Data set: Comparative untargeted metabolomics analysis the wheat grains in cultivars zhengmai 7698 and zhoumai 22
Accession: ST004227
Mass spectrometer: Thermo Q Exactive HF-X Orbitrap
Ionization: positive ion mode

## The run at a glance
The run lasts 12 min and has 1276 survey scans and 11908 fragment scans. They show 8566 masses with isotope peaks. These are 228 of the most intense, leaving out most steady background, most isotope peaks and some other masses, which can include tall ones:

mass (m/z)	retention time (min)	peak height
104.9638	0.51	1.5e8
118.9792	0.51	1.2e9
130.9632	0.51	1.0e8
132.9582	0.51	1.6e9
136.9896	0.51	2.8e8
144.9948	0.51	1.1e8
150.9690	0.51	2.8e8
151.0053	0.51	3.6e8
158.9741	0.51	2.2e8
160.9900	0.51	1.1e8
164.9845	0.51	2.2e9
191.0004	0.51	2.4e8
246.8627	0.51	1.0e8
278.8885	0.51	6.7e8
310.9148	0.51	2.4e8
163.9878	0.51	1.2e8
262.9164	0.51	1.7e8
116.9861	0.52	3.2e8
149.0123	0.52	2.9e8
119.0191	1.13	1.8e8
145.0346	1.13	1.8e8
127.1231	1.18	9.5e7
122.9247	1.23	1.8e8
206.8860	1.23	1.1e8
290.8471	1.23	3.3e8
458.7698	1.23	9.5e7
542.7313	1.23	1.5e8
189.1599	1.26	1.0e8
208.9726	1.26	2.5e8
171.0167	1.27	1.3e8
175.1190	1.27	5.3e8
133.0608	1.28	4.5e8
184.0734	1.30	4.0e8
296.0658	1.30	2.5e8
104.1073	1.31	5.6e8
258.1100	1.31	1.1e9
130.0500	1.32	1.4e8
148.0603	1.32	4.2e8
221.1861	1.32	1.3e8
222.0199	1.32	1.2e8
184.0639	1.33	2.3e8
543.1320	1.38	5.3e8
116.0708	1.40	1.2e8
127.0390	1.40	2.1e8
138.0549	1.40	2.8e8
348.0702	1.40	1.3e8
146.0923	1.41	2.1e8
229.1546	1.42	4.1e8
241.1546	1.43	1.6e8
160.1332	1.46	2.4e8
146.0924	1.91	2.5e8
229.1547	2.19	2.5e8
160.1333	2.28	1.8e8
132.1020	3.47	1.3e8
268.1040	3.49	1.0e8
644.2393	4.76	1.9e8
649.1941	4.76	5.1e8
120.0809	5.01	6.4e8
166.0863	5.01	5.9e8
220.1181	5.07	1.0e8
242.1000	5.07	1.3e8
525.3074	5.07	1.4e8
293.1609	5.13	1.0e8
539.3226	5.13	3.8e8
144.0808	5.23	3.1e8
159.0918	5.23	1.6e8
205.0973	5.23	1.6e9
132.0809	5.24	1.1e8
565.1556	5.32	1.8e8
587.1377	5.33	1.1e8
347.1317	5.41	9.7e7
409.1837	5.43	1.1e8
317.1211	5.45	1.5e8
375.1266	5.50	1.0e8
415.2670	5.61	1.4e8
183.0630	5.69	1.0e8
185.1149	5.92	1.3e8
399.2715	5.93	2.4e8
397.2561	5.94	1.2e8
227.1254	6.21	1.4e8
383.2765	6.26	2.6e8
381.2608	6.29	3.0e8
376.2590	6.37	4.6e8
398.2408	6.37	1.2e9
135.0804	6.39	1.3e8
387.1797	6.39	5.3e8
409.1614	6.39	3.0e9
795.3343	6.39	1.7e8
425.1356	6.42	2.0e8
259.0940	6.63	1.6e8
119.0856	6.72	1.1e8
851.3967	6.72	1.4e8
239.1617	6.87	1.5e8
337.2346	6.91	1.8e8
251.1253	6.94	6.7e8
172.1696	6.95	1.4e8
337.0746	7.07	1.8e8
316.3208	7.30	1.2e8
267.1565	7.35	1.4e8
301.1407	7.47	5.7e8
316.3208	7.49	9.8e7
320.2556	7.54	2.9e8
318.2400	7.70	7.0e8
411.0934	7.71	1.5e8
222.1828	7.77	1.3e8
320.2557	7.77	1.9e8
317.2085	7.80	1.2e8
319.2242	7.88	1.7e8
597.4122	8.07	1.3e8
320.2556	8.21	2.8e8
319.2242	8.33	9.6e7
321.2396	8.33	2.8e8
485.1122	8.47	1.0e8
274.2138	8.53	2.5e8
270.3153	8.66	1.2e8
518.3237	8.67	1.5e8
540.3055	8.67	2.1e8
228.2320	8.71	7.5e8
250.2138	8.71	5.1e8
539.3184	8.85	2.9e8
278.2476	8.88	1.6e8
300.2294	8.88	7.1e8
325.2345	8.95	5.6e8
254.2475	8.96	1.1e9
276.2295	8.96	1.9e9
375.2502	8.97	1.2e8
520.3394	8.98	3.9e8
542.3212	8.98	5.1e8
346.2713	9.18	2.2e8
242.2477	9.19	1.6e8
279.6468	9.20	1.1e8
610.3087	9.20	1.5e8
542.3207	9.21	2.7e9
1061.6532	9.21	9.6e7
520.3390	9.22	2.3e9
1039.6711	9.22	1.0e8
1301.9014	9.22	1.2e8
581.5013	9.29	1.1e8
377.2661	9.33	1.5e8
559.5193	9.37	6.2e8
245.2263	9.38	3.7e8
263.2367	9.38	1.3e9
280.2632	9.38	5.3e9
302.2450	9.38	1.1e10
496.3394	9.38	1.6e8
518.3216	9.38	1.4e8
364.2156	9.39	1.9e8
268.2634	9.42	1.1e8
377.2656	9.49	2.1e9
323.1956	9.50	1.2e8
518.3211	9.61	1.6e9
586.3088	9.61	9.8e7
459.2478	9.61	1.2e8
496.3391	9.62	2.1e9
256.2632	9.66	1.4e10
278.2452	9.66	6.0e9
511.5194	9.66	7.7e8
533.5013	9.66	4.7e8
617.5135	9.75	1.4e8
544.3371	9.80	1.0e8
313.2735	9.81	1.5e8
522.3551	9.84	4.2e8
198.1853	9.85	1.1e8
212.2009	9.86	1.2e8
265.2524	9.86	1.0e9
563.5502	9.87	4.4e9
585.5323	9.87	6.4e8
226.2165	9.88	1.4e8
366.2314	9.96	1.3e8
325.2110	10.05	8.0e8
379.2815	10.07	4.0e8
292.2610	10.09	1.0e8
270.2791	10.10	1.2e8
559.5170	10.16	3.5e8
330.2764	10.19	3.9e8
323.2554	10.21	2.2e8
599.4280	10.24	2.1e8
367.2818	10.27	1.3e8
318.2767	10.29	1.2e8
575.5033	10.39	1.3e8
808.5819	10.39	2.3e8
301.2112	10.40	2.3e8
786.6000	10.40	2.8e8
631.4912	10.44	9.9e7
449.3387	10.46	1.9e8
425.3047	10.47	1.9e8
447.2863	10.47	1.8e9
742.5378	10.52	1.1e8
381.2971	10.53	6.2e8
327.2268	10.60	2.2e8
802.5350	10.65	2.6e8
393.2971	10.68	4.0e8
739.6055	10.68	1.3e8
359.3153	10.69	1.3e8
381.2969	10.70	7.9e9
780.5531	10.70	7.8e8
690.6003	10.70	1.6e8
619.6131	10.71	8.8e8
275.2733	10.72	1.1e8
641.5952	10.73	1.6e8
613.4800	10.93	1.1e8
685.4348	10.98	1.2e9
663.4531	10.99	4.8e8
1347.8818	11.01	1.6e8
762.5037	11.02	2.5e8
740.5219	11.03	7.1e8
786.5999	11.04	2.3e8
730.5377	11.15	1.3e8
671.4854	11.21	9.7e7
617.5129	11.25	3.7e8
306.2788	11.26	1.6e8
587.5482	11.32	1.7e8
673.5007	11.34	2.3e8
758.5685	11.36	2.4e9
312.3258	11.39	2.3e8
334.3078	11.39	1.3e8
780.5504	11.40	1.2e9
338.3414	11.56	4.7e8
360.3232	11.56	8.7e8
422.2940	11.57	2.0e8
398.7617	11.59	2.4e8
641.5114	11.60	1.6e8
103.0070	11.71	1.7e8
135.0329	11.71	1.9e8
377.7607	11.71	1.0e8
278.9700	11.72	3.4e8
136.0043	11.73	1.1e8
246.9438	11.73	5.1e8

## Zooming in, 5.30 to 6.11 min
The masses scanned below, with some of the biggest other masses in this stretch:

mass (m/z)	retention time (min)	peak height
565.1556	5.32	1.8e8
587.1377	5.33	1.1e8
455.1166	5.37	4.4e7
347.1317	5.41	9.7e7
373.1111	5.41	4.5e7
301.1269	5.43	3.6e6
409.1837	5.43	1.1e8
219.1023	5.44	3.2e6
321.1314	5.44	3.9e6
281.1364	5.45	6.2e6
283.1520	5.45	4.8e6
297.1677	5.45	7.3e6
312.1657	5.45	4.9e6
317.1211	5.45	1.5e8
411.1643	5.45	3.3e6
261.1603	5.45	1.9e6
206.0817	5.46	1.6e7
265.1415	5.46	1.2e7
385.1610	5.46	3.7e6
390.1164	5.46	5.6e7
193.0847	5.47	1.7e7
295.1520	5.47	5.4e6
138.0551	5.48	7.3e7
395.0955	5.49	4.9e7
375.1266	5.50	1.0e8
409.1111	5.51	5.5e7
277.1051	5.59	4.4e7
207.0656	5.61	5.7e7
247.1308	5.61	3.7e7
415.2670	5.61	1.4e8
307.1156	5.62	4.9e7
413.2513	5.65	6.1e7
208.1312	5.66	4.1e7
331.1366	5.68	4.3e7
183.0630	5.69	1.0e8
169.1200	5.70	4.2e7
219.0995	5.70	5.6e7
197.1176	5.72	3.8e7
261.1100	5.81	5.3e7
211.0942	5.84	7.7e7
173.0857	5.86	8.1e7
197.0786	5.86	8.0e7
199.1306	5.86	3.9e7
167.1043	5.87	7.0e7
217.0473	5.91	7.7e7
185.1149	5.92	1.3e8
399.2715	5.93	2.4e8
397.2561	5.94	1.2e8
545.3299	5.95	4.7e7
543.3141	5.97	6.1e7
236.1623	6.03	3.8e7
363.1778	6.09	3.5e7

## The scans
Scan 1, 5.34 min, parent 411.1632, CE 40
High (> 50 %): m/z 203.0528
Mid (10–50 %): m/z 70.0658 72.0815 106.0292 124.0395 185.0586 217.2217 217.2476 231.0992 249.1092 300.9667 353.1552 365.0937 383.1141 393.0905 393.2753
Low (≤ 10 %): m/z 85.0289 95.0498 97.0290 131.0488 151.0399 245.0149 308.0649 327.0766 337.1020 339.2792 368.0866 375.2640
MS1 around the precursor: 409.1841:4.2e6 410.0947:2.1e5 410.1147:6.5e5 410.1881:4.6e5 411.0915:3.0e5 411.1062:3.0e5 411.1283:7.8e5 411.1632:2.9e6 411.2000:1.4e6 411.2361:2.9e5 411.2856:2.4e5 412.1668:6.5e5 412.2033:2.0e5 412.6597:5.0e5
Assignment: Fragments with one fitting formula: 97.0290 C5H5O2+, 95.0498 C6H7O+, 85.0289 C4H5O2+, 72.0815 C4H10N+, 70.0658 C4H8N+. Often a marker: 70.0658 (proline immonium); isomers are possible. No formula scored well. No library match. The spectrum may be mixed.

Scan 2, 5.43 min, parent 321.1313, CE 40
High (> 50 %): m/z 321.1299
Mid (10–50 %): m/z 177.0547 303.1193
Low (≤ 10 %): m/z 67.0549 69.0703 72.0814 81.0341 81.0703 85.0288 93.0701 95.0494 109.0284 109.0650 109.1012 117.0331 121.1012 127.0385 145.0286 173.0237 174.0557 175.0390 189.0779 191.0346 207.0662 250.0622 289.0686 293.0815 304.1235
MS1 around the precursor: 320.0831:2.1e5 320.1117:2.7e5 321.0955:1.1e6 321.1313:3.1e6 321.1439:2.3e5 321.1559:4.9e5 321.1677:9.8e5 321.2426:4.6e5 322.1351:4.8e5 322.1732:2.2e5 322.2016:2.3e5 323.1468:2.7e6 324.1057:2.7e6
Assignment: Fragments with one fitting formula: 121.1012 C9H13+, 109.0650 C7H9O+, 95.0494 C6H7O+, 81.0703 C6H9+, 81.0341 C5H5O+. No formula scored well. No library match. The spectrum may be mixed.

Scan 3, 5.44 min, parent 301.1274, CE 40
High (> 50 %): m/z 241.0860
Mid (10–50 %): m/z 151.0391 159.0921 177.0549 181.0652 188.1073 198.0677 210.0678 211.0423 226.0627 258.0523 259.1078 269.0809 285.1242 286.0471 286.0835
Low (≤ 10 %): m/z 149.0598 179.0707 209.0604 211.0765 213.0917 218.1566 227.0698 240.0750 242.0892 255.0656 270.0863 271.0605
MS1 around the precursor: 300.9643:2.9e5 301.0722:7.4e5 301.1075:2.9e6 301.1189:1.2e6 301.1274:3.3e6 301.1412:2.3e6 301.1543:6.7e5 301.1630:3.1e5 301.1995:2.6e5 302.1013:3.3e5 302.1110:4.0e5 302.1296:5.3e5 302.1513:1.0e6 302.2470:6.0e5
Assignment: Fragments with one fitting formula: 159.0921 C10H11N2+. Often a marker: 159.0921 (tryptophan immonium); isomers are possible. No formula scored well. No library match. The spectrum may be mixed.

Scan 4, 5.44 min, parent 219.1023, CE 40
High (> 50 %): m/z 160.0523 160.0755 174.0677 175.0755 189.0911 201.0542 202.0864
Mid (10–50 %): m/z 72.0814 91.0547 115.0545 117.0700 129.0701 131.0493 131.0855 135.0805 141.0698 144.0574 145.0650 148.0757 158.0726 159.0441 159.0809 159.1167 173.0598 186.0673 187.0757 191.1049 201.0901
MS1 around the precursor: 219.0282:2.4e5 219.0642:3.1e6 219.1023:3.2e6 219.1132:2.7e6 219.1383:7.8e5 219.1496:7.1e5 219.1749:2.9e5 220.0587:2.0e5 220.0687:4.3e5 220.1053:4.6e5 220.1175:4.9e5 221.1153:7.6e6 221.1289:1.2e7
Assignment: Best ion formula, uncertain: C13H15O3+. The spectrum may be mixed.
Fragment ions: m/z 91.0547 C7H7+; m/z 115.0545 C9H7+; m/z 117.0700 C9H9+; m/z 129.0701 C10H9+ (loss of C3H6O3); m/z 131.0493 C9H7O+ (loss of C4H8O2); m/z 131.0855 C10H11+ (loss of C3H4O3); m/z 135.0805 C9H11O+ (loss of C4H4O2); m/z 141.0698 C11H9+ (loss of C2H6O3); m/z 144.0574 C10H8O+•; m/z 145.0650 C10H9O+ (loss of C3H6O2); m/z 158.0726 C11H10O+•; m/z 159.0441 C10H7O2+ (loss of C3H8O); m/z 159.0809 C11H11O+ (loss of C2H4O2); m/z 160.0523 C10H8O2+•; m/z 173.0598 C11H9O2+ (loss of C2H6O); m/z 174.0677 C11H10O2+•; m/z 175.0755 C11H11O2+ (loss of C2H4O); m/z 186.0673 C12H10O2+•; m/z 187.0757 C12H11O2+ (loss of CH4O); m/z 189.0911 C12H13O2+ (loss of CH2O)

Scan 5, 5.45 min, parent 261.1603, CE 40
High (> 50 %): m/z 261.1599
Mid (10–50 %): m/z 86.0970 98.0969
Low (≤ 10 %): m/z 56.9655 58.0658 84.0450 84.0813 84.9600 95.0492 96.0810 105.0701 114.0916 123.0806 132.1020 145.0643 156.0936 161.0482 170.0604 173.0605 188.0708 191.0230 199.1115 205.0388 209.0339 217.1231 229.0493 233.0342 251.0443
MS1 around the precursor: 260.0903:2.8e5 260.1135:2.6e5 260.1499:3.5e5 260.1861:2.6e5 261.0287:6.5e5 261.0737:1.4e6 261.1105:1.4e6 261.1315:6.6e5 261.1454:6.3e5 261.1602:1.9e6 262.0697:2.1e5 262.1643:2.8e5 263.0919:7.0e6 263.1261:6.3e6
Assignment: Likely formula C15H20N2O2 ([M+H]+, ion C15H21N2O2+). A better scan would help confirm this. The spectrum may be mixed.
Fragment ions: m/z 58.0658 C3H8N+; m/z 84.0450 C4H6NO+; m/z 84.0813 C5H10N+; m/z 86.0970 C5H12N+; m/z 95.0492 C6H7O+; m/z 98.0969 C6H12N+; m/z 105.0701 C8H9+; m/z 114.0916 C6H12NO+; m/z 123.0806 C8H11O+; m/z 132.1020 C6H14NO2+; m/z 173.0605 C11H9O2+ (loss of C4H12N2); m/z 188.0708 C11H10NO2+ (loss of C4H11N); m/z 199.1115 C14H15O+ (loss of CH6N2O); m/z 217.1231 C14H17O2+ (loss of CH4N2); m/z 261.1599 precursor

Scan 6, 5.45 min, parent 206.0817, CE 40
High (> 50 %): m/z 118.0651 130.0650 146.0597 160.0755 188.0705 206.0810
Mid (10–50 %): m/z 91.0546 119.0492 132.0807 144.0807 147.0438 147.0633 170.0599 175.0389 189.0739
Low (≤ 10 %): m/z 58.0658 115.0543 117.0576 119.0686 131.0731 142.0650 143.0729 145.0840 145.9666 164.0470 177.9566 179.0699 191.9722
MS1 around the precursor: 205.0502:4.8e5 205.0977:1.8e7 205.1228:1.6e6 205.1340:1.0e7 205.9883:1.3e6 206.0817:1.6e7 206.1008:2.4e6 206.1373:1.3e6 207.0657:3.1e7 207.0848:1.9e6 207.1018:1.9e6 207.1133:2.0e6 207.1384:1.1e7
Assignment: [M+H]+ of Indolelactic acid (C11H11NO3); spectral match. O=C(O)C(O)Cc1c[nH]c2ccccc12 A positional isomer or stereoisomer could give the same spectrum. Compound class: Indoles and derivatives.
Fragment ions: m/z 115.0543 C9H7+ (loss of C2H5NO3); m/z 118.0651 C8H8N+ from *c1c[nH]c2ccccc12; m/z 130.0650 C9H8N+ indolylmethyl (quinolinium); m/z 132.0807 C9H10N+ from *Cc1c[nH]c2ccccc12; m/z 142.0650 C10H8N+ (loss of CH2O2 + H2O); m/z 144.0807 C10H10N+ (loss of CH2O3); m/z 146.0597 C9H8NO+ (loss of C2H4O2); m/z 160.0755 C10H10NO+ (loss of CH2O2); m/z 170.0599 C11H8NO+ (loss of 2 H2O); m/z 188.0705 C11H10NO2+ (loss of H2O); m/z 206.0810 precursor

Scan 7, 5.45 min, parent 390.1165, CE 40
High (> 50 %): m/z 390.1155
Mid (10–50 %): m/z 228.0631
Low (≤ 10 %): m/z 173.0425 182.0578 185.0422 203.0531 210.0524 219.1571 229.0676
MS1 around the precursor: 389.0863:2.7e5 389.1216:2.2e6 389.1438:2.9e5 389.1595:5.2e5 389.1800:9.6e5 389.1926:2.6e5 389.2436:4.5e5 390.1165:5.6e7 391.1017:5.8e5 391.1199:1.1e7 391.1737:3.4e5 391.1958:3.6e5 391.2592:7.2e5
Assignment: Likely formula C17H21NO8 ([M+Na]+, ion C17H21NNaO8+). Likely class: Indoles and derivatives.
Possible structures for C17H21NO8 [M+Na]+ (probability): 0.17 O=C(O)C(Cc1c[nH]c2ccccc12)OC1OC(CO)C(O)C(O)C1O (in silico); 0.83 none of these
Fragment ions: m/z 182.0578 C10H9NNaO+; m/z 185.0422 C6H10NaO5+; m/z 210.0524 C11H9NNaO2+; m/z 228.0631 C11H11NNaO3+; m/z 390.1155 precursor

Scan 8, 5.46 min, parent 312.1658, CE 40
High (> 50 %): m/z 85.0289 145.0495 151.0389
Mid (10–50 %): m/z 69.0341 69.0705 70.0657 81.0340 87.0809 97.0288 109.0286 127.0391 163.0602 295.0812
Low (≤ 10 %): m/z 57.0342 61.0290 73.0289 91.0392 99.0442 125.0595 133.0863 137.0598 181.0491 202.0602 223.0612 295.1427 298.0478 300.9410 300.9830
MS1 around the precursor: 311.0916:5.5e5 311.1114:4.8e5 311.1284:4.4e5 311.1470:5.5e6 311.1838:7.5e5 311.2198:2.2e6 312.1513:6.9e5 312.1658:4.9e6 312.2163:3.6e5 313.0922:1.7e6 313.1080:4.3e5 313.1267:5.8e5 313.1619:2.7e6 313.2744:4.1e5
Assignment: Composition C12H26NO8+; not identified further.
Fragment ions: m/z 57.0342 C3H5O+; m/z 61.0290 C2H5O2+; m/z 69.0341 C4H5O+; m/z 69.0705 C5H9+; m/z 73.0289 C3H5O2+; m/z 81.0340 C5H5O+; m/z 85.0289 C4H5O2+; m/z 87.0809 C5H11O+; m/z 91.0392 C3H7O3+; m/z 97.0288 C5H5O2+; m/z 99.0442 C5H7O2+; m/z 109.0286 C6H5O2+; m/z 127.0391 C6H7O3+; m/z 133.0863 C6H13O3+; m/z 137.0598 C8H9O2+; m/z 145.0495 C6H9O4+; m/z 151.0389 C8H7O3+; m/z 163.0602 C6H11O5+

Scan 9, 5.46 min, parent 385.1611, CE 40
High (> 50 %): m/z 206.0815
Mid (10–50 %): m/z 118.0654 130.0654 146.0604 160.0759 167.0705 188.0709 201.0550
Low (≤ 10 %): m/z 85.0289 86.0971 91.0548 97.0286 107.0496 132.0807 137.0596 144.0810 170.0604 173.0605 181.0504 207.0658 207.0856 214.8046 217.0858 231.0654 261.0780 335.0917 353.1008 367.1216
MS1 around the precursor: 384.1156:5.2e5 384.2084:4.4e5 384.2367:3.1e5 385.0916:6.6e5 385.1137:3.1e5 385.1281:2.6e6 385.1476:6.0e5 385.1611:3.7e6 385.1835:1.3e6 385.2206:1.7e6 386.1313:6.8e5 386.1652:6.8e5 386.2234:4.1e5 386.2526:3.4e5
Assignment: Comes out with scan 7, and the two masses fit one molecule, C17H21NO8, as [M+Na]+ there and [M+NH4]+ here. So this ion is probably C17H25N2O8+.
Possible structures for C17H21NO8 [M+NH4]+ (probability): 0.12 O=C(O)C(Cc1c[nH]c2ccccc12)OC1OC(CO)C(O)C(O)C1O (in silico); 0.88 none of these
Fragment ions: m/z 85.0289 C4H5O2+; m/z 107.0496 C7H7O+; m/z 118.0654 C8H8N+; m/z 130.0654 C9H8N+; m/z 137.0596 C8H9O2+; m/z 144.0810 C10H10N+; m/z 146.0604 C9H8NO+; m/z 160.0759 C10H10NO+; m/z 167.0705 C9H11O3+; m/z 170.0604 C11H8NO+; m/z 188.0709 C11H10NO2+; m/z 201.0550 C12H9O3+; m/z 206.0815 C11H12NO3+; m/z 217.0858 C13H13O3+

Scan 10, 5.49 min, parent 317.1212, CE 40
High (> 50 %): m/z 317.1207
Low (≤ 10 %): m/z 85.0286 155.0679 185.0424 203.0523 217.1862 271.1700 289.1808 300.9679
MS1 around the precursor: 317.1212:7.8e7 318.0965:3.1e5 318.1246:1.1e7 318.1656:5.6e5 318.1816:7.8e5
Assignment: Likely formula C12H22O8 ([M+Na]+, ion C12H22NaO8+).
Fragment ions: m/z 85.0286 C4H5O2+; m/z 155.0679 C6H12NaO3+; m/z 185.0424 C6H10NaO5+; m/z 203.0523 C6H12NaO6+; m/z 317.1207 precursor

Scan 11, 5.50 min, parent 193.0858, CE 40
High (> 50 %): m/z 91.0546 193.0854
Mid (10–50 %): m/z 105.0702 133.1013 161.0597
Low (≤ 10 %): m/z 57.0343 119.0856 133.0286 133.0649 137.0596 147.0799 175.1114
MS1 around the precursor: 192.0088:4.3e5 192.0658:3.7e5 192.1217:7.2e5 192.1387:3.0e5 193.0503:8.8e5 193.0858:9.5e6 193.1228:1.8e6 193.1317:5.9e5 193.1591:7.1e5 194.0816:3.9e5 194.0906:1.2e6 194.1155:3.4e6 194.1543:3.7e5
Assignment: Composition C11H13O3+; not identified further.
Fragment ions: m/z 57.0343 C3H5O+; m/z 91.0546 C7H7+; m/z 105.0702 C8H9+ (loss of C3H4O3); m/z 133.0649 C9H9O+ (loss of C2H4O2); m/z 161.0597 C10H9O2+ (loss of CH4O); m/z 193.0854 precursor

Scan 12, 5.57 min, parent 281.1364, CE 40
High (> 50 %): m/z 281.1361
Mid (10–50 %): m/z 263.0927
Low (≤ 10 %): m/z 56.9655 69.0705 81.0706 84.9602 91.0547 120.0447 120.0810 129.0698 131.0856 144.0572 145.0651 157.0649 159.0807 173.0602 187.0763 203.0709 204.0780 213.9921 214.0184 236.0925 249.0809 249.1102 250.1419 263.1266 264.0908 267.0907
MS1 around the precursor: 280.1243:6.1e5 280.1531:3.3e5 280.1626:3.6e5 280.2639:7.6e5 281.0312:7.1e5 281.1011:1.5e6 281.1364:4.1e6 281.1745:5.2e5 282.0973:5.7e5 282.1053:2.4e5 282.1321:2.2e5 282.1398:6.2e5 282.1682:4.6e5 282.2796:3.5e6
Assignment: Mass differences fit H2O to 263.1266, CH4O to 249.1102. Fragments with one fitting formula: 131.0856 C10H11+, 129.0698 C10H9+, 120.0810 C8H10N+, 91.0547 C7H7+, 81.0706 C6H9+, 69.0705 C5H9+. Often a marker: 120.0810 (phenylalanine immonium); isomers are possible. No formula scored well. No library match.

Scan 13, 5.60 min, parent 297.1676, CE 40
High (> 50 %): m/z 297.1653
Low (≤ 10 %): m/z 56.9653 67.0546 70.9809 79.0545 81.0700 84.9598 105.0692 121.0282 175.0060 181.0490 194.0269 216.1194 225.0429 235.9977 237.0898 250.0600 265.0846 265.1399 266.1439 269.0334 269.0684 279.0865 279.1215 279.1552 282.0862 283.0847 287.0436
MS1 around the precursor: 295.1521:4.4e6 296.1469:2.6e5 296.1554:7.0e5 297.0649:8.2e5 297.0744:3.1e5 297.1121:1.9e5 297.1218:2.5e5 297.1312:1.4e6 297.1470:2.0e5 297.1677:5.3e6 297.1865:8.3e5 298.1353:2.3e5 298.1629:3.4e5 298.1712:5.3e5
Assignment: Fragments with one fitting formula: 81.0700 C6H9+, 79.0545 C6H7+, 67.0546 C5H7+. No formula scored well. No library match.

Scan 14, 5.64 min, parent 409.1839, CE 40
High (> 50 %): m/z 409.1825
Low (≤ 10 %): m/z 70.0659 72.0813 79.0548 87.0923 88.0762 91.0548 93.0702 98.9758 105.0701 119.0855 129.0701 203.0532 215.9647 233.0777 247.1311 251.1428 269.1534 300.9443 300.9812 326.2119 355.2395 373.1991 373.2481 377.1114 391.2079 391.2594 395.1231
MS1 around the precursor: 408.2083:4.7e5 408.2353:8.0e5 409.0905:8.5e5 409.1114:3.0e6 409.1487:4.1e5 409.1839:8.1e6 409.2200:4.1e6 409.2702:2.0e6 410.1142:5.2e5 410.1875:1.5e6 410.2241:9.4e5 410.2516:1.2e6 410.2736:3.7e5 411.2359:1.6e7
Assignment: Fragments with one fitting formula: 129.0701 C10H9+, 119.0855 C9H11+, 105.0701 C8H9+, 93.0702 C7H9+, 91.0548 C7H7+, 88.0762 C4H10NO+, 87.0923 C4H11N2+, 79.0548 C6H7+, 72.0813 C4H10N+, 70.0659 C4H8N+. Often a marker: 91.0548 (benzyl or tropylium), 70.0659 (proline immonium); isomers are possible. No formula scored well. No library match. The spectrum may be mixed.

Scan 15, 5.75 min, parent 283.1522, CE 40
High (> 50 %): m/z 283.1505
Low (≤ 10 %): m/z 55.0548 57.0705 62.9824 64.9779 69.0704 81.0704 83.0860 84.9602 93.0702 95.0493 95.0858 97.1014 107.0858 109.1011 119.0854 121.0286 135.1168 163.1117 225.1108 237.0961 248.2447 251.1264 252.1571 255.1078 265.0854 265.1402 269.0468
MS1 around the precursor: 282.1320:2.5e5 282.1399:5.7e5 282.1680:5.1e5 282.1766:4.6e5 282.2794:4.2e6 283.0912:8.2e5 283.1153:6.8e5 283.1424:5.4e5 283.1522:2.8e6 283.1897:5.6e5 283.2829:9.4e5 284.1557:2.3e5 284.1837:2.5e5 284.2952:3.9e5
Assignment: Mass differences fit CH4O to 251.1264. Fragments with one fitting formula: 135.1168 C10H15+, 119.0854 C9H11+, 109.1011 C8H13+, 107.0858 C8H11+, 97.1014 C7H13+, 95.0858 C7H11+, 95.0493 C6H7O+, 93.0702 C7H9+, 83.0860 C6H11+, 81.0704 C6H9+, 69.0704 C5H9+, 57.0705 C4H9+, 55.0548 C4H7+. No formula scored well. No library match. The spectrum may be mixed.

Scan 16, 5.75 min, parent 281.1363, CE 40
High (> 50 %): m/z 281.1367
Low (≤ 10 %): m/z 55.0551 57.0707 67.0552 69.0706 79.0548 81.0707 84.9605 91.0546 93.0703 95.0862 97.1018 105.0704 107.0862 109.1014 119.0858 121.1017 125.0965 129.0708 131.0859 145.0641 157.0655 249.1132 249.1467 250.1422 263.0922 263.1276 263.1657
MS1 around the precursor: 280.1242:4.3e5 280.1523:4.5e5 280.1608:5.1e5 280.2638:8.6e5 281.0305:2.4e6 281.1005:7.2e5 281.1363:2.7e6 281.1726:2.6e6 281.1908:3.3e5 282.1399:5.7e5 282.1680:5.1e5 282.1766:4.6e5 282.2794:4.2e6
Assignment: Mass differences fit H2O to 263.1276. Fragments with one fitting formula: 131.0859 C10H11+, 129.0708 C10H9+, 125.0965 C8H13O+, 121.1017 C9H13+, 119.0858 C9H11+, 109.1014 C8H13+, 107.0862 C8H11+, 105.0704 C8H9+, 97.1018 C7H13+, 95.0862 C7H11+, 93.0703 C7H9+, 91.0546 C7H7+, 81.0707 C6H9+, 79.0548 C6H7+, 69.0706 C5H9+, 57.0707 C4H9+, 55.0551 C4H7+. Often a marker: 91.0546 (benzyl or tropylium); isomers are possible. No formula scored well. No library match. The spectrum may be mixed.

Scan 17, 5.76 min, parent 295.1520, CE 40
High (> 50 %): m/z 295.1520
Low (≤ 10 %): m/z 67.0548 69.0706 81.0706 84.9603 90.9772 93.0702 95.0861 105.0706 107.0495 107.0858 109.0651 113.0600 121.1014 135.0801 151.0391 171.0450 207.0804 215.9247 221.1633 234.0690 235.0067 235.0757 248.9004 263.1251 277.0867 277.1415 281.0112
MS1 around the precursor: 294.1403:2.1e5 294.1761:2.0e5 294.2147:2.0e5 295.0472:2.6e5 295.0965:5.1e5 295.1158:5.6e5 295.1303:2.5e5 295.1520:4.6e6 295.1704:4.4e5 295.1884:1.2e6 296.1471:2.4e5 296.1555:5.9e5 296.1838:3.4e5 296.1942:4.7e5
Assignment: Composition C14H24NaO5+; not identified further. This ion alone may not settle the call.
Fragment ions: m/z 67.0548 C5H7+; m/z 69.0706 C5H9+; m/z 81.0706 C6H9+; m/z 93.0702 C7H9+; m/z 95.0861 C7H11+; m/z 105.0706 C8H9+; m/z 107.0495 C7H7O+; m/z 107.0858 C8H11+; m/z 109.0651 C7H9O+; m/z 113.0600 C6H9O2+; m/z 121.1014 C9H13+; m/z 135.0801 C9H11O+; m/z 151.0391 C8H7O3+; m/z 263.1251 C13H20NaO4+ (loss of CH4O); m/z 277.1415 C14H22NaO4+ (loss of H2O); m/z 295.1520 precursor

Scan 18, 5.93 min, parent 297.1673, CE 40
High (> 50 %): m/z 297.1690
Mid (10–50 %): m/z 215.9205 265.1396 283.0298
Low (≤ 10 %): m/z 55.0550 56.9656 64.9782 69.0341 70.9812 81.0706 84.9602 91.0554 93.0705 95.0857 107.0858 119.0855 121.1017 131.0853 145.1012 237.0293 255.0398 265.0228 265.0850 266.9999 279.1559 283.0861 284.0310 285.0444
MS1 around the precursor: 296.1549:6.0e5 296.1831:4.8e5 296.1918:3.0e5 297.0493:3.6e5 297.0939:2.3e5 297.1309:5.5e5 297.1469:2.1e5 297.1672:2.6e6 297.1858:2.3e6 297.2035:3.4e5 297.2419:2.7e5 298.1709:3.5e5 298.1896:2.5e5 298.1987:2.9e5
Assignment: Best ion formula, uncertain: C14H26NaO5+. This spectrum alone may not be enough to confirm it. The spectrum may be mixed.

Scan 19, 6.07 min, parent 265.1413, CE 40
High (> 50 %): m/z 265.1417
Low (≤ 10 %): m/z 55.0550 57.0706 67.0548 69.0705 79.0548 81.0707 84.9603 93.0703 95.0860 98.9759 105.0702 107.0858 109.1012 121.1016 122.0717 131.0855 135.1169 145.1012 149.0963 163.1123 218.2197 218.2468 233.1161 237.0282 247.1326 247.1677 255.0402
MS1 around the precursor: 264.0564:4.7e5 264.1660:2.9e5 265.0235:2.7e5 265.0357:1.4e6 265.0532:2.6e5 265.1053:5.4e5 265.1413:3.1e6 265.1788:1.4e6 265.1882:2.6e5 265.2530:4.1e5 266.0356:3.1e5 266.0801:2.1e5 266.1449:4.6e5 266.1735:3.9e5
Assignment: Likely formula C13H22O4 ([M+Na]+, ion C13H22NaO4+). A better scan would help confirm this. The spectrum may be mixed.
Fragment ions: m/z 55.0550 C4H7+; m/z 57.0706 C4H9+; m/z 67.0548 C5H7+; m/z 69.0705 C5H9+; m/z 79.0548 C6H7+; m/z 81.0707 C6H9+; m/z 93.0703 C7H9+; m/z 95.0860 C7H11+; m/z 105.0702 C8H9+; m/z 107.0858 C8H11+; m/z 109.1012 C8H13+; m/z 121.1016 C9H13+; m/z 131.0855 C10H11+; m/z 135.1169 C10H15+; m/z 145.1012 C11H13+; m/z 149.0963 C10H13O+; m/z 163.1123 C11H15O+; m/z 233.1161 C12H18NaO3+ (loss of CH4O); m/z 265.1417 precursor

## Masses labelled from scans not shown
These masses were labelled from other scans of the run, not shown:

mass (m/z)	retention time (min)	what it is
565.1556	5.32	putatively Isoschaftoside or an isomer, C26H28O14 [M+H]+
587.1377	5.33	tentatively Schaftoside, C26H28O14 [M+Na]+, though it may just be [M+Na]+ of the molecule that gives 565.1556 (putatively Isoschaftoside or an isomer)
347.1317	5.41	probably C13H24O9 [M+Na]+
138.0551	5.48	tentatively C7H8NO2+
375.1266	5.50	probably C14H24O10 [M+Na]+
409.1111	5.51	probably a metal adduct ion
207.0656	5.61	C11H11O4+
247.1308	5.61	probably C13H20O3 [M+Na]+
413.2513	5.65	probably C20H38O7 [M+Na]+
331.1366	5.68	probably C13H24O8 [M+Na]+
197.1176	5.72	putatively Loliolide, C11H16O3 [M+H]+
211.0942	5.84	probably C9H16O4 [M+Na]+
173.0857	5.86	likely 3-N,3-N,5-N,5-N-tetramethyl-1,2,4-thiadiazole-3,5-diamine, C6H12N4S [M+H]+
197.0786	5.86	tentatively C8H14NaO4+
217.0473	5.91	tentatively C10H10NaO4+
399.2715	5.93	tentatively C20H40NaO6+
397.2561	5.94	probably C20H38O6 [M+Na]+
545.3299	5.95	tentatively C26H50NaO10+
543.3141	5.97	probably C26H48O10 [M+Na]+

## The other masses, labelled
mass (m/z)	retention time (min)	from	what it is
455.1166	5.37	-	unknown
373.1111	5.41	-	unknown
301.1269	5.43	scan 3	unknown
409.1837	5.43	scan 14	unknown
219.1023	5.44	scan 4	tentatively C13H15O3+ (the spectrum may be mixed)
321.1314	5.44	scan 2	unknown
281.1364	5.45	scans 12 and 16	unknown
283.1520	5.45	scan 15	unknown
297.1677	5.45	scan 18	tentatively C14H26NaO5+ (the spectrum may be mixed)
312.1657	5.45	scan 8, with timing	probably [M+NH4]+ of the molecule that gives 317.1211 (C12H22O8)
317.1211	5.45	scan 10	probably C12H22O8 [M+Na]+
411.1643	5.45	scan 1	unknown
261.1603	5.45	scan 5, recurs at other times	probably C15H20N2O2 [M+H]+ (the spectrum may be mixed) (perhaps background, or a peak's tail)
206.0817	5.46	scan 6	putatively Indolelactic acid, C11H11NO3 [M+H]+
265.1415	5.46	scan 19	probably C13H22O4 [M+Na]+ (the spectrum may be mixed)
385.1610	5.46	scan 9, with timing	probably [M+NH4]+ of the molecule that gives 390.1164 (C17H21NO8)
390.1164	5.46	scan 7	probably C17H21NO8 [M+Na]+
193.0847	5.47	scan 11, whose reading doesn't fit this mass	unknown
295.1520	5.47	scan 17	probably C14H24NaO5+
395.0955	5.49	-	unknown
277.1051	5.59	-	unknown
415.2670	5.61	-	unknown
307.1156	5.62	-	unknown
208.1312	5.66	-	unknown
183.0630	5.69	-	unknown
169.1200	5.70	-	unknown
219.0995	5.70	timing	probably [M+Na]+ of the molecule that gives 197.1176 (putatively Loliolide)
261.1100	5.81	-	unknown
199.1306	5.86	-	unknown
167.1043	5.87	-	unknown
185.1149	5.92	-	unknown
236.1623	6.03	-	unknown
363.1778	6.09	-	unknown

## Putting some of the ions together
- At 5.45 min, 2 masses probably come from one molecule, C12H22O8: 317.1211 [M+Na]+ and 312.1657 [M+NH4]+.
- At 5.46 min, 2 masses probably come from one molecule, C17H21NO8: 390.1164 [M+Na]+ and 385.1610 [M+NH4]+.
- At 5.72 min, 2 masses probably come from one molecule, putatively Loliolide (C11H16O3): 197.1176 [M+H]+ and 219.0995 [M+Na]+.